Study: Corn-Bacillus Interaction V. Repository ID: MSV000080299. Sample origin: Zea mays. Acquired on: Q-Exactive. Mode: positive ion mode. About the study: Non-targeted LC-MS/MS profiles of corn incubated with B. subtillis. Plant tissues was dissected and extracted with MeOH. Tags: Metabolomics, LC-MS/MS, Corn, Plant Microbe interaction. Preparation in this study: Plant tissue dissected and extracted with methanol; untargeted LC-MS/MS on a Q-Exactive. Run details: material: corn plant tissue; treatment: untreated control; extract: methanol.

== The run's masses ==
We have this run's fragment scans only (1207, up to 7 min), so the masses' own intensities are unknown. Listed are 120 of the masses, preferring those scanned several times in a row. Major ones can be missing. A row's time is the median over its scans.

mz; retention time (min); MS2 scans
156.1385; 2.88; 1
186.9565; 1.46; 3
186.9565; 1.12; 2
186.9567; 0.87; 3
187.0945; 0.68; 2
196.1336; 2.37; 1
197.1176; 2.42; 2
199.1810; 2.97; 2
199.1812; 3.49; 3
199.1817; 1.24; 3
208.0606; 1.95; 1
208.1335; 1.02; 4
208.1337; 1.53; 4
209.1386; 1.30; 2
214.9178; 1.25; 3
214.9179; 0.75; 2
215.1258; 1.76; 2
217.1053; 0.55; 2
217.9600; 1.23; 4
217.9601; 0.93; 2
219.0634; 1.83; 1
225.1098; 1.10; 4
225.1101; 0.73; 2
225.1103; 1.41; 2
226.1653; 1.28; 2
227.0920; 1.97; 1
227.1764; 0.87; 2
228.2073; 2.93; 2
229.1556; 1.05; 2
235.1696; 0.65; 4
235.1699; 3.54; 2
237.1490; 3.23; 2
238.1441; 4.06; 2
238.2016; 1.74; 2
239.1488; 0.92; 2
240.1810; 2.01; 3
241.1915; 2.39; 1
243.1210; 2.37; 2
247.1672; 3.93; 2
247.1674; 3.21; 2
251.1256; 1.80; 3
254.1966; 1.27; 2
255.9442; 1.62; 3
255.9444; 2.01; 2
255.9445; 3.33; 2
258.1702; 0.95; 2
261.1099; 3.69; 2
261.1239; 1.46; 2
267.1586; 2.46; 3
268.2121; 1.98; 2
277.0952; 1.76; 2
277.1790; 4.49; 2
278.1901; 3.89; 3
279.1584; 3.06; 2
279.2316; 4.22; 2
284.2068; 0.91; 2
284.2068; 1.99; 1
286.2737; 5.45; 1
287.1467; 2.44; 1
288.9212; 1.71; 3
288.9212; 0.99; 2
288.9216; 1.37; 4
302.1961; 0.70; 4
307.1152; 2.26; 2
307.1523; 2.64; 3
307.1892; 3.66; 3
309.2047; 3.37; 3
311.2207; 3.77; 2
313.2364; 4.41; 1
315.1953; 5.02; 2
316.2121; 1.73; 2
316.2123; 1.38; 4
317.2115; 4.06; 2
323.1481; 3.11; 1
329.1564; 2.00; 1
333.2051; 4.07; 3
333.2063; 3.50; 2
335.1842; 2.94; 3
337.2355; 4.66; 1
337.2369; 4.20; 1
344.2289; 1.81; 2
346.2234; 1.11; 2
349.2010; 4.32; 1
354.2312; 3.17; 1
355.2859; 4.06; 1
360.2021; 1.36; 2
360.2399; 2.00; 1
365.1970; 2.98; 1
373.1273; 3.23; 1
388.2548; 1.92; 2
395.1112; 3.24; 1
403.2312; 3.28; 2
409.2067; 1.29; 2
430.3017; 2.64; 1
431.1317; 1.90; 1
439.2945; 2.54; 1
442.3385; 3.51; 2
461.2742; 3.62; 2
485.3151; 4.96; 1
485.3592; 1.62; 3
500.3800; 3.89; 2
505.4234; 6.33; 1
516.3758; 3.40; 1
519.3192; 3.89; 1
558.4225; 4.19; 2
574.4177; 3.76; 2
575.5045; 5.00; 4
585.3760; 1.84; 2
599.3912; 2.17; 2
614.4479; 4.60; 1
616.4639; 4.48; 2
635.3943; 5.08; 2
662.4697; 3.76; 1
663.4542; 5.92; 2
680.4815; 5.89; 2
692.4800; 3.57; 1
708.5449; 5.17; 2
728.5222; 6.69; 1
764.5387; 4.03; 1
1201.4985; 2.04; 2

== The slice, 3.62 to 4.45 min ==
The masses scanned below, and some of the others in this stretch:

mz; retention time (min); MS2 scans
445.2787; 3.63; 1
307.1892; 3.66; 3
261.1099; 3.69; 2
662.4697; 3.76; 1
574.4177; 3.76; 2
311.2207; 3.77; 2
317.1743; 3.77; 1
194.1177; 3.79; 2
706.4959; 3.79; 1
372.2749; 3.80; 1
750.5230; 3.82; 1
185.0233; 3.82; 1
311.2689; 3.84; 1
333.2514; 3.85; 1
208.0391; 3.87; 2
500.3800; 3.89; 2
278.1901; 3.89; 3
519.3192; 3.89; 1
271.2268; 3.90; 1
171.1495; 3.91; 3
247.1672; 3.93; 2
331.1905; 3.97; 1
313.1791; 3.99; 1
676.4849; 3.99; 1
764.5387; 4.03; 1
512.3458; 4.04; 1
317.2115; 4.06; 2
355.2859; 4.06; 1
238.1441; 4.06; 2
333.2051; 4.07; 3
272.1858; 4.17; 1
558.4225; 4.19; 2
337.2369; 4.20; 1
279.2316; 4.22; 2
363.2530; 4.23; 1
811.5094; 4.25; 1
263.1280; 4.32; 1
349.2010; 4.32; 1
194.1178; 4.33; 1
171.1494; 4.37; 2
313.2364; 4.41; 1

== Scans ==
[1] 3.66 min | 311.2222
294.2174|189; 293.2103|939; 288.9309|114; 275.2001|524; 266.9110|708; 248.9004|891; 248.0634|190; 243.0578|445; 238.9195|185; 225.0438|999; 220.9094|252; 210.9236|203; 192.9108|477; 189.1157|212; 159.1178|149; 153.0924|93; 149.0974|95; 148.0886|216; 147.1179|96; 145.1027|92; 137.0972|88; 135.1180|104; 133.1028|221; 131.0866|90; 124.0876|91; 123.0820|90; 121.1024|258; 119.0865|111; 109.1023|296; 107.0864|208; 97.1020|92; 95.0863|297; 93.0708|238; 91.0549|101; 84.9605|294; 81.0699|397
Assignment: The ion is C18H31O4+. A better scan would help confirm this. Much of the strong signal is not assigned to this ion.

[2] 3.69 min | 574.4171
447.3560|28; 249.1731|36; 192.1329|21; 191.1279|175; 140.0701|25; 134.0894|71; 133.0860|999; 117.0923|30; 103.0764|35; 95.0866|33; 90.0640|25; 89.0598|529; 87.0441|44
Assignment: Likely formula C27H56O11 ([M+NH4]+, ion C27H60NO11+). Confidence 0.89.
Peak assignments:
- 191.1279 = C9H19O4+
- 133.0860 = C6H13O3+
- 89.0598 = C4H9O2+
- 87.0441 = C4H7O2+
Candidates for C27H56O11 [M+NH4]+, with the chance of each:
- CC(CO)OCC(C)OCC(C)OCC(C)OCC(C)OCC(C)OCC(C)OCCOCCOCCO (in silico) (0.14)
- other (0.86)

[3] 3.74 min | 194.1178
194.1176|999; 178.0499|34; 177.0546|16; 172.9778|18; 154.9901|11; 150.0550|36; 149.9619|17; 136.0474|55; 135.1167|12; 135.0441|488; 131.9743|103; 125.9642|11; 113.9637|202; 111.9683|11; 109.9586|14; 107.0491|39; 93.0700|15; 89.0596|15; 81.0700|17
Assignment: Ion formula probably C11H16NO2+. Confidence 0.79.
Peak assignments:
- 194.1176 = C11H16NO2+ precursor
- 150.0550 = C8H8NO2+ (C3H8 lost)
- 135.0441 = C8H7O2+ (C3H9N lost)
- 107.0491 = C7H7O+ (C4H9NO lost)

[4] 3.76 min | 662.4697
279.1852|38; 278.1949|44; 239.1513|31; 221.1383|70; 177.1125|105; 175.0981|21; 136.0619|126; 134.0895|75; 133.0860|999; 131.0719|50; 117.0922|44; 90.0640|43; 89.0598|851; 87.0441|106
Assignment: Likely formula C31H64O13 ([M+NH4]+, ion C31H68NO13+). Confidence 0.74.
Peak assignments:
- 278.1949 = C13H28NO5+
- 221.1383 = C10H21O5+
- 177.1125 = C8H17O4+
- 133.0860 = C6H13O3+
- 89.0598 = C4H9O2+
- 87.0441 = C4H7O2+
Candidates for C31H64O13 [M+NH4]+, with the chance of each:
- CCCCCCCOCCOCCOCCOCCOCCOCCOCCOCCOCCOCCOCCOCCO (0.19)
- CC(CO)OCC(C)OCC(C)OCC(C)OCC(C)OCC(C)OCC(C)OCCOCCOCCOCCOCCO (in silico) (0.07)
- other (0.74)

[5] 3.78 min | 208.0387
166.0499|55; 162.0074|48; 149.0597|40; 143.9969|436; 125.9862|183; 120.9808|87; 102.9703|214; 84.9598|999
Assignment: Probably not a sample metabolite as such: calcium adduct ion, CaC7H10N3O2+. Confidence 0.80.

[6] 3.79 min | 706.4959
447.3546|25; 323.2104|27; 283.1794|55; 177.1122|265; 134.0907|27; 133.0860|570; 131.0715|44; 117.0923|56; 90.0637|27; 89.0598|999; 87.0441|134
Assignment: Likely formula C33H68O14 ([M+NH4]+, ion C33H72NO14+). Confidence 0.77.
Peak assignments:
- 177.1122 = C8H17O4+
- 133.0860 = C6H13O3+
- 89.0598 = C4H9O2+
- 87.0441 = C4H7O2+
Candidates for C33H68O14 [M+NH4]+, with the chance of each:
- CCCCCCCOCCOCCOCCOCCOCCOCCOCCOCCOCCOCCOCCOCCOCCO (in silico) (0.20)
- other (0.80)

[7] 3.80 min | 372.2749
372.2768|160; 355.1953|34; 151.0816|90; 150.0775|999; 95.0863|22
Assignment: Ion formula probably C20H38NO5+. A better scan would help confirm this.

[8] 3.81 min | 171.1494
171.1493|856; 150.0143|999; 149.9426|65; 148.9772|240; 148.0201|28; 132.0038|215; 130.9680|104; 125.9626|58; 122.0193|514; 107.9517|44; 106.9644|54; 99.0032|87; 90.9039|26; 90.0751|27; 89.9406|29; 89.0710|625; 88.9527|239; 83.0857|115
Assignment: Ion formula probably C9H19N2O+. This spectrum alone may not be enough to confirm it. Much of the strong signal is not assigned to this ion.

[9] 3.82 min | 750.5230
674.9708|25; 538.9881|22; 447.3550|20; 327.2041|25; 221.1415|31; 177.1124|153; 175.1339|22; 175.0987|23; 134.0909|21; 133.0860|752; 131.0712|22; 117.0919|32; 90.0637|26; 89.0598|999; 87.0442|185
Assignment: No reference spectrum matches. No confident formula. Low-mass fragments fit 89.0598 C4H9O2+, 87.0442 C4H7O2+. Commonly read as 89.0598 (polyethylene glycol unit), though other structures fit.

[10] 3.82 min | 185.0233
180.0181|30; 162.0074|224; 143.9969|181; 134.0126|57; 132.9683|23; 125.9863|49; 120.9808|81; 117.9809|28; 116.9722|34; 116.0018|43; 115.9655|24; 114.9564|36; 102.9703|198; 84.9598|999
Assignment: Probably not a sample metabolite as such: calcium adduct ion, CaC5H9N2O3+. Confidence 0.93.

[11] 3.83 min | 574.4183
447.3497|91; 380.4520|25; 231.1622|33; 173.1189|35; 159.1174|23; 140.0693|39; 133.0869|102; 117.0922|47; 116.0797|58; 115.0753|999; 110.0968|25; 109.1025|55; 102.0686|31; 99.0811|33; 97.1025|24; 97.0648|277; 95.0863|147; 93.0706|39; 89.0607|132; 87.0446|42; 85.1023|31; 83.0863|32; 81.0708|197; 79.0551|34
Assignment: Likely formula C27H56O11 ([M+NH4]+, ion C27H60NO11+). Confidence 0.81. Class: Organooxygen compounds. A better scan would help confirm this.
Peak assignments:
- 133.0869 = C6H13O3+
- 115.0753 = C6H11O2+
- 97.0648 = C6H9O+
- 95.0863 = C7H11+
- 89.0607 = C4H9O2+
- 87.0446 = C4H7O2+
- 81.0708 = C6H9+
Candidates for C27H56O11 [M+NH4]+, with the chance of each:
- CC(CO)OCC(C)OCC(C)OCC(C)OCC(C)OCC(C)OCC(C)OCCOCCOCCO (in silico) (0.11)
- other (0.89)

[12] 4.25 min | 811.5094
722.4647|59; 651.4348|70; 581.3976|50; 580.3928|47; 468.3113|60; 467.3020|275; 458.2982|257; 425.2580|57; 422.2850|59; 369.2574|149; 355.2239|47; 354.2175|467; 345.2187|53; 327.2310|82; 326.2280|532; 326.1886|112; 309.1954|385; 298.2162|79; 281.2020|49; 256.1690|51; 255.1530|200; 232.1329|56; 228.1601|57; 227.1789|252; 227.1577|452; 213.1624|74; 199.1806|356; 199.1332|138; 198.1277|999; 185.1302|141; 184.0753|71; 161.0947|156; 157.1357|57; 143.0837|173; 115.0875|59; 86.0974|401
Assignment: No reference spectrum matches. No confident formula. Low-mass fragments fit 115.0875 C5H11N2O+, 86.0974 C5H12N+.

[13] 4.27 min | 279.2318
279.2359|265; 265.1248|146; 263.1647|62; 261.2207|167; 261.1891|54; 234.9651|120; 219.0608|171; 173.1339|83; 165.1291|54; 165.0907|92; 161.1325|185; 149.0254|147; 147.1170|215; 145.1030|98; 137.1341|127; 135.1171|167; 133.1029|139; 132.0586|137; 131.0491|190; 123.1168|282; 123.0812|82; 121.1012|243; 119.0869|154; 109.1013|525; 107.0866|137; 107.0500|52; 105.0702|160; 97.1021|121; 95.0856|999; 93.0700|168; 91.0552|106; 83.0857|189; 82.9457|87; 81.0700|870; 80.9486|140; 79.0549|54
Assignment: Probably FA 18:3, C18H30O2, as [M+H]+. Confidence 0.80.
Peak assignments:
- 261.2207 = C18H29O+ (H2O lost)
- 165.0907 = C10H13O2+
- 161.1325 = C12H17+
- 147.1170 = C11H15+
- 135.1171 = C10H15+
- 123.1168 = C9H15+
- 123.0812 = C8H11O+
- 121.1012 = C9H13+
- 109.1013 = C8H13+
- 107.0866 = C8H11+
- 107.0500 = C7H7O+
- 105.0702 = C8H9+
- 97.1021 = C7H13+
- 95.0856 = C7H11+
- 93.0700 = C7H9+
- 91.0552 = C7H7+
- 83.0857 = C6H11+
- 81.0700 = C6H9+
- 79.0549 = C6H7+

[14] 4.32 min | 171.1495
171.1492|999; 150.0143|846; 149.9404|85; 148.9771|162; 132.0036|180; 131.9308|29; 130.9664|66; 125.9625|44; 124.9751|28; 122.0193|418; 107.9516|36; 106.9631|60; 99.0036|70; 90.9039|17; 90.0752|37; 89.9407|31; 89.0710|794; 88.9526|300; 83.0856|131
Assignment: Ion formula probably C9H19N2O+. This spectrum alone may not be enough to confirm it.

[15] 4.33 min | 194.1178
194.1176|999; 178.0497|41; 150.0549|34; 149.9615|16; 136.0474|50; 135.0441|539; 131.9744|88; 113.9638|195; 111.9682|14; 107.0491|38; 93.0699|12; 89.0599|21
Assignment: Ion formula probably C11H16NO2+. Confidence 0.79.
Peak assignments:
- 194.1176 = C11H16NO2+ precursor
- 150.0549 = C8H8NO2+ (C3H8 lost)
- 135.0441 = C8H7O2+ (C3H9N lost)
- 107.0491 = C7H7O+ (C4H9NO lost)

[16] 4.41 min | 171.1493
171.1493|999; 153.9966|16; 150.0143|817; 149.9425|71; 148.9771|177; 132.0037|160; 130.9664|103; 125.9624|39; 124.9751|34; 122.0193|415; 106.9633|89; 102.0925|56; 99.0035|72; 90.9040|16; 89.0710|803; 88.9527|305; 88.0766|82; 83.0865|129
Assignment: Ion formula probably C9H19N2O+. This spectrum alone may not be enough to confirm it. Much of the strong signal is not assigned to this ion.

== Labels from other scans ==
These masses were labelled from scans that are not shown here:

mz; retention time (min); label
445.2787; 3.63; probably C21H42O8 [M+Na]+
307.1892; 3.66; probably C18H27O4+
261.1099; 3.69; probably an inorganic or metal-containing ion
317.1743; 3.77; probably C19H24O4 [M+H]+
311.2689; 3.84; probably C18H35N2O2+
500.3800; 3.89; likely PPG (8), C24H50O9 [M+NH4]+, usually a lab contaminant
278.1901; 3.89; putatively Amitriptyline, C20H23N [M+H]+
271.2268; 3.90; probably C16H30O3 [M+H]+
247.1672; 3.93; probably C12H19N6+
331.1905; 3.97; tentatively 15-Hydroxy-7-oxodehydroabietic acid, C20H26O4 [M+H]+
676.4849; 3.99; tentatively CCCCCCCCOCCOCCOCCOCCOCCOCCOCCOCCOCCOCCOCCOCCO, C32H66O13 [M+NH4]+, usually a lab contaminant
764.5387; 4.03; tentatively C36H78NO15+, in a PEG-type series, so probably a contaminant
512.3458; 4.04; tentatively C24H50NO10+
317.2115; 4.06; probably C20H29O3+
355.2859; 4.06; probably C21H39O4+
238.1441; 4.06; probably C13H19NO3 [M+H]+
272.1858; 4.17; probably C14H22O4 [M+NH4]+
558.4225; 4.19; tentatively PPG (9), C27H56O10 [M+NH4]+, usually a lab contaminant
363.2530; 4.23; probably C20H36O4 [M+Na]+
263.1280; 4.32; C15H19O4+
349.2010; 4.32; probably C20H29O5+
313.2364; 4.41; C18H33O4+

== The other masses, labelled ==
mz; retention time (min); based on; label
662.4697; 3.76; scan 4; probably C31H64O13 [M+NH4]+, in a PEG-type series, so probably a contaminant
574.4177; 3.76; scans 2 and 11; probably C27H56O11 [M+NH4]+, in a PEG-type series, so probably a contaminant
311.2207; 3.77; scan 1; probably C18H31O4+ (the spectrum may be mixed)
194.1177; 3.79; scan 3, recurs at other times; tentatively C11H16NO2+ (perhaps background, or a peak's tail)
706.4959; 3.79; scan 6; probably C33H68O14 [M+NH4]+, in a PEG-type series, so probably a contaminant
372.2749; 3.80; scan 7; tentatively C20H38NO5+
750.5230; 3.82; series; likely a PEG-type polymer or detergent, one of a series 44.026 Da apart in neutral mass
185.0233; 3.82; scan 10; probably a calcium adduct ion
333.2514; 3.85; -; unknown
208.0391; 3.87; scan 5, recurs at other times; probably a calcium adduct ion (perhaps background, or a peak's tail)
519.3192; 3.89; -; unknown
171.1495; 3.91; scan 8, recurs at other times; tentatively C9H19N2O+ (the spectrum may be mixed) (perhaps background, or a peak's tail)
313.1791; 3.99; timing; probably [M+H-H2O]+ of the molecule that gives 331.1905 (tentatively 15-Hydroxy-7-oxodehydroabietic acid)
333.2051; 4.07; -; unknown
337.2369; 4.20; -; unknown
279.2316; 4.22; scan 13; likely FA 18:3, C18H30O2 [M+H]+
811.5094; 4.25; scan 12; unknown
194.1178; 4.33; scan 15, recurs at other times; tentatively C11H16NO2+ (perhaps background, or a peak's tail)
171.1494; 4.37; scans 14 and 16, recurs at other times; tentatively C9H19N2O+ (perhaps background, or a peak's tail)

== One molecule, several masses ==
- At 3.97 min, 2 masses probably come from one molecule, tentatively 15-Hydroxy-7-oxodehydroabietic acid (C20H26O4): 331.1905 [M+H]+ and 313.1791 [M+H-H2O]+.